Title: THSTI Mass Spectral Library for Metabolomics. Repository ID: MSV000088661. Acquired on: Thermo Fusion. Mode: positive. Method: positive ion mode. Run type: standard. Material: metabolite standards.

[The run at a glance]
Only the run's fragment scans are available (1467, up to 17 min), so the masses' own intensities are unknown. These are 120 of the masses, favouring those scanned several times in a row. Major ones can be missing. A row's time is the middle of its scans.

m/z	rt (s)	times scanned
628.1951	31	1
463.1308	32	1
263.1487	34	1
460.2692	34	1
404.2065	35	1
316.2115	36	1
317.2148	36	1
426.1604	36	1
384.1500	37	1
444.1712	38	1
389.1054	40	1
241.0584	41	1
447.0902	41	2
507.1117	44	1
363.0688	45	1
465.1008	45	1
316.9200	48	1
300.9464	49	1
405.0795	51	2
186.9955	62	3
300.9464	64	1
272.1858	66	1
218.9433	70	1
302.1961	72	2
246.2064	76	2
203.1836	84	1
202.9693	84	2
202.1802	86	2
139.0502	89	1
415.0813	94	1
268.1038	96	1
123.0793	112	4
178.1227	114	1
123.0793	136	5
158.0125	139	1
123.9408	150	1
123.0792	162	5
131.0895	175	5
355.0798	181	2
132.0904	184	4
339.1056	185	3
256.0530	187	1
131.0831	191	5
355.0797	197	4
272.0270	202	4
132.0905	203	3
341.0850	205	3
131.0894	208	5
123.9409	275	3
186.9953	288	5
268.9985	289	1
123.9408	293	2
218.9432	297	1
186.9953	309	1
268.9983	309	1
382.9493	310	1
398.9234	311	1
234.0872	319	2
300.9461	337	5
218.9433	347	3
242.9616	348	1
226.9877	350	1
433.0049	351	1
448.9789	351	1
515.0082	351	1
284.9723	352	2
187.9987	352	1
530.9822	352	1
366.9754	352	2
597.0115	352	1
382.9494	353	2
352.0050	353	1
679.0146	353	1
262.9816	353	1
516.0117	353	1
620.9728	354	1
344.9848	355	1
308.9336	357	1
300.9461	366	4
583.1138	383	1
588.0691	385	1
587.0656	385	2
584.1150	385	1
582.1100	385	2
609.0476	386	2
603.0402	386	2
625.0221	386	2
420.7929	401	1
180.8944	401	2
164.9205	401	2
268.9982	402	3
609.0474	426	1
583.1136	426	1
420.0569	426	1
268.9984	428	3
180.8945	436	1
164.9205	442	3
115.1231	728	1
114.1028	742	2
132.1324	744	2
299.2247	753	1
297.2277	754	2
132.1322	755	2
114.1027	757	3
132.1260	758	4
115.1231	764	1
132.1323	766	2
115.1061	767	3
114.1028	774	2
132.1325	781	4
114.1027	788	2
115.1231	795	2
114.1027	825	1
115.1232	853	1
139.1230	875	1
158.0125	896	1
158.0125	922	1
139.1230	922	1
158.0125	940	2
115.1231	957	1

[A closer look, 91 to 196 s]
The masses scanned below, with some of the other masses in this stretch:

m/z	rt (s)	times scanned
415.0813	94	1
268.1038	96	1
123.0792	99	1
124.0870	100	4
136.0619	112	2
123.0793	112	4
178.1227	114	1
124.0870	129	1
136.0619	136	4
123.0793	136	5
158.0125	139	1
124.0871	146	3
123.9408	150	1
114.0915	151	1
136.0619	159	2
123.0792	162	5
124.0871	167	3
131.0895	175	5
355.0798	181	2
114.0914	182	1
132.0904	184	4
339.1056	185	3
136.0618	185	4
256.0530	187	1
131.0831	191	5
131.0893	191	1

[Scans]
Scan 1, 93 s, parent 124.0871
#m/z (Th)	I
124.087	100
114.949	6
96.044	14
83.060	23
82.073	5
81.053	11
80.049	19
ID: The ion is C6H10N3+.
Annotated peaks: m/z 80.049 C5H6N+ loss of CH4N2; m/z 83.060 C4H7N2+ loss of C2H3N; m/z 124.087 precursor

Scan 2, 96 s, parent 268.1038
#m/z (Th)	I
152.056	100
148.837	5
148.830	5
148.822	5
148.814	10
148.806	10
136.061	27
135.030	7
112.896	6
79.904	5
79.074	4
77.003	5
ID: [M+H]+ of C10H13N5O4; best candidate, uncertain: 2'-Deoxyguanosine, N=c1nc(O)c2ncn(C3CC(O)C(CO)O3)c2[nH]1. Class: Purine nucleosides.
Structure candidates for C10H13N5O4 [M+H]+, most likely first: 2'-Deoxyguanosine, N=c1nc(O)c2ncn(C3CC(O)C(CO)O3)c2[nH]1 (0.56); other (0.44)
Annotated peaks: m/z 135.030 C5H3N4O+; m/z 136.061 C5H6N5+; m/z 152.056 C5H6N5O+

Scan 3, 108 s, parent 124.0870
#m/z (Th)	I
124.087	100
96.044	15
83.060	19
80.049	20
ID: The ion is C6H10N3+.
Annotated peaks: m/z 80.049 C5H6N+ loss of CH4N2; m/z 83.060 C4H7N2+ loss of C2H3N; m/z 124.087 precursor

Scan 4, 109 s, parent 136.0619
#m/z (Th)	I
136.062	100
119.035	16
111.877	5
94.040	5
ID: The ion is C5H6N5+.
Annotated peaks: m/z 94.040 C4H4N3+ loss of CH2N2; m/z 119.035 C5H3N4+ loss of NH3; m/z 136.062 precursor

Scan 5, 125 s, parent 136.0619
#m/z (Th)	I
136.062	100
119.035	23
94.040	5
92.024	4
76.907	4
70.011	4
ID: The ion is C5H6N5+.
Annotated peaks: m/z 92.024 C4H2N3+ loss of CH4N2; m/z 94.040 C4H4N3+ loss of CH2N2; m/z 119.035 C5H3N4+ loss of NH3; m/z 136.062 precursor

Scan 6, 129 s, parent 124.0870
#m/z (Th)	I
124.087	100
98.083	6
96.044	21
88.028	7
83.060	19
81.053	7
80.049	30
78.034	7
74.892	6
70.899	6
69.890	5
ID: The ion is C6H10N3+.
Annotated peaks: m/z 78.034 C5H4N+ loss of CH6N2; m/z 80.049 C5H6N+ loss of CH4N2; m/z 83.060 C4H7N2+ loss of C2H3N; m/z 124.087 precursor

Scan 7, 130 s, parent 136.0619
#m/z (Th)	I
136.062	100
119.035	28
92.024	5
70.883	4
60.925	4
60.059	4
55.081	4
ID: The ion is C5H6N5+. Class: Imidazopyrimidines.
Annotated peaks: m/z 92.024 C4H2N3+ loss of CH4N2; m/z 119.035 C5H3N4+ loss of NH3; m/z 136.062 precursor

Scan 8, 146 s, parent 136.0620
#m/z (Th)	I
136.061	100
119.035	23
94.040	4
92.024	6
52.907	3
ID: The ion is C5H6N5+.
Annotated peaks: m/z 92.024 C4H2N3+ loss of CH4N2; m/z 94.040 C4H4N3+ loss of CH2N2; m/z 119.035 C5H3N4+ loss of NH3; m/z 136.061 precursor

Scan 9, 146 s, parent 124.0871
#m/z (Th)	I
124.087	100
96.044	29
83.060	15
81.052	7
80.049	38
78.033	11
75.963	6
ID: The ion is C6H10N3+.
Annotated peaks: m/z 78.033 C5H4N+ loss of CH6N2; m/z 80.049 C5H6N+ loss of CH4N2; m/z 83.060 C4H7N2+ loss of C2H3N; m/z 124.087 precursor

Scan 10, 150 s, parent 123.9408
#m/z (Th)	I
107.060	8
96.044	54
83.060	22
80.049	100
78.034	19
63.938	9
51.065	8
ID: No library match. No confident formula.

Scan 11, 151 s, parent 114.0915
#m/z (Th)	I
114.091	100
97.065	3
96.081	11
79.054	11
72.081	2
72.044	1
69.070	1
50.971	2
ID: The ion is C6H12NO+.
Annotated peaks: m/z 69.070 C5H9+ loss of CH3NO; m/z 72.044 C3H6NO+ loss of C3H6; m/z 72.081 C4H10N+ loss of C2H2O; m/z 79.054 C6H7+ loss of H2O + NH3; m/z 96.081 C6H10N+ loss of H2O; m/z 97.065 C6H9O+ loss of NH3; m/z 114.091 precursor

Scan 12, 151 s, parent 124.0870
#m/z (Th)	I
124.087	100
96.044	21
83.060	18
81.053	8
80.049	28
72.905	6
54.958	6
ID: The ion is C6H10N3+.
Annotated peaks: m/z 80.049 C5H6N+ loss of CH4N2; m/z 83.060 C4H7N2+ loss of C2H3N; m/z 124.087 precursor

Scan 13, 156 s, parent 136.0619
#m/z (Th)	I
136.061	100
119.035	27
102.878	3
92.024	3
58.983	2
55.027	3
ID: The ion is C5H6N5+. Class: Imidazopyrimidines.
Annotated peaks: m/z 92.024 C4H2N3+ loss of CH4N2; m/z 119.035 C5H3N4+ loss of NH3; m/z 136.061 precursor

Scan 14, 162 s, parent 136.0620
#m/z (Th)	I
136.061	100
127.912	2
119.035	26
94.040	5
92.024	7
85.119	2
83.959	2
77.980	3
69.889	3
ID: The ion is C5H6N5+.
Annotated peaks: m/z 92.024 C4H2N3+ loss of CH4N2; m/z 94.040 C4H4N3+ loss of CH2N2; m/z 119.035 C5H3N4+ loss of NH3; m/z 136.061 precursor

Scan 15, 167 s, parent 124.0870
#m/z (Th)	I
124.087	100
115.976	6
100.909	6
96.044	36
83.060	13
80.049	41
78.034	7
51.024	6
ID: The ion is C6H10N3+.
Annotated peaks: m/z 78.034 C5H4N+ loss of CH6N2; m/z 80.049 C5H6N+ loss of CH4N2; m/z 83.060 C4H7N2+ loss of C2H3N; m/z 124.087 precursor

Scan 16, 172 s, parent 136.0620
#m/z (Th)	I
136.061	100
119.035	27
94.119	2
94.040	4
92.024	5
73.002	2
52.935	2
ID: The ion is C5H6N5+.
Annotated peaks: m/z 92.024 C4H2N3+ loss of CH4N2; m/z 94.040 C4H4N3+ loss of CH2N2; m/z 119.035 C5H3N4+ loss of NH3; m/z 136.061 precursor

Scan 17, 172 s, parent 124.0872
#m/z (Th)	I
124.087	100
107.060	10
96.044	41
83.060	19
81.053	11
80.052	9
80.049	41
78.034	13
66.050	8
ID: The ion is C6H10N3+.
Annotated peaks: m/z 78.034 C5H4N+ loss of CH6N2; m/z 80.049 C5H6N+ loss of CH4N2; m/z 83.060 C4H7N2+ loss of C2H3N; m/z 107.060 C6H7N2+ loss of NH3; m/z 124.087 precursor

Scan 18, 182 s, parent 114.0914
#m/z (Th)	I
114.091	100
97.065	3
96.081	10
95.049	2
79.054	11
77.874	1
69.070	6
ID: The ion is C6H12NO+.
Annotated peaks: m/z 69.070 C5H9+ loss of CH3NO; m/z 79.054 C6H7+ loss of H2O + NH3; m/z 96.081 C6H10N+ loss of H2O; m/z 97.065 C6H9O+ loss of NH3; m/z 114.091 precursor

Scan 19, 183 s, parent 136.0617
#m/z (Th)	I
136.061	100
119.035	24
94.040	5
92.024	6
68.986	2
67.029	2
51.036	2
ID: The ion is C5H6N5+.
Annotated peaks: m/z 67.029 C3H3N2+ loss of C2H3N3; m/z 92.024 C4H2N3+ loss of CH4N2; m/z 94.040 C4H4N3+ loss of CH2N2; m/z 119.035 C5H3N4+ loss of NH3; m/z 136.061 precursor

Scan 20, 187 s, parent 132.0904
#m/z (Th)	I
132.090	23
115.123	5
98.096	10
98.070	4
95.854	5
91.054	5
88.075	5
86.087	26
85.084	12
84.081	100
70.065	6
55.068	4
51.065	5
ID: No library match. No confident formula. Fragments with one fitting formula: 84.081 C5H10N+, 70.065 C4H8N+. Commonly read as 84.081 (lysine or pipecolate immonium), though other structures fit.

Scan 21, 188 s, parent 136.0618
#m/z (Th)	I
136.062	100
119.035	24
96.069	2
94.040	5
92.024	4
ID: The ion is C5H6N5+. Class: Imidazopyrimidines.
Annotated peaks: m/z 92.024 C4H2N3+ loss of CH4N2; m/z 94.040 C4H4N3+ loss of CH2N2; m/z 119.035 C5H3N4+ loss of NH3; m/z 136.062 precursor

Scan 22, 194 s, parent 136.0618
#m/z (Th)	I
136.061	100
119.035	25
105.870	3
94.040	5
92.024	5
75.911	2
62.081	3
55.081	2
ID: The ion is C5H6N5+. Class: Imidazopyrimidines.
Annotated peaks: m/z 92.024 C4H2N3+ loss of CH4N2; m/z 94.040 C4H4N3+ loss of CH2N2; m/z 119.035 C5H3N4+ loss of NH3; m/z 136.061 precursor

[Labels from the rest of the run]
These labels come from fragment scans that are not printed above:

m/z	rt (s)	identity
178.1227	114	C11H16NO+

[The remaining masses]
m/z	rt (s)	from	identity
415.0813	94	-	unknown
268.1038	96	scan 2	tentatively 2'-Deoxyguanosine, C10H13N5O4 [M+H]+
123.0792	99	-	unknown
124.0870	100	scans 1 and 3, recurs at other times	C6H10N3+ (perhaps background, or a peak's tail)
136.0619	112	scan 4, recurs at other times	C5H6N5+ (perhaps background, or a peak's tail)
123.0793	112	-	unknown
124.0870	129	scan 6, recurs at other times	C6H10N3+ (perhaps background, or a peak's tail)
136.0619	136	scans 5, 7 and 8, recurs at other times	C5H6N5+ (perhaps background, or a peak's tail)
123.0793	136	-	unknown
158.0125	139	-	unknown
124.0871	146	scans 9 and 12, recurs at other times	C6H10N3+ (perhaps background, or a peak's tail)
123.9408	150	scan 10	unknown
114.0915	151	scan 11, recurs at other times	C6H12NO+ (perhaps background, or a peak's tail)
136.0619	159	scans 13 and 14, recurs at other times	C5H6N5+ (perhaps background, or a peak's tail)
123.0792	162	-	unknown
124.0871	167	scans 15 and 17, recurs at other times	C6H10N3+ (perhaps background, or a peak's tail)
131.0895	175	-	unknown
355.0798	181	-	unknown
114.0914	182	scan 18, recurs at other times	C6H12NO+ (perhaps background, or a peak's tail)
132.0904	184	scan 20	unknown
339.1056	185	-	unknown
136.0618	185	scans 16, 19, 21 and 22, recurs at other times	C5H6N5+ (perhaps background, or a peak's tail)
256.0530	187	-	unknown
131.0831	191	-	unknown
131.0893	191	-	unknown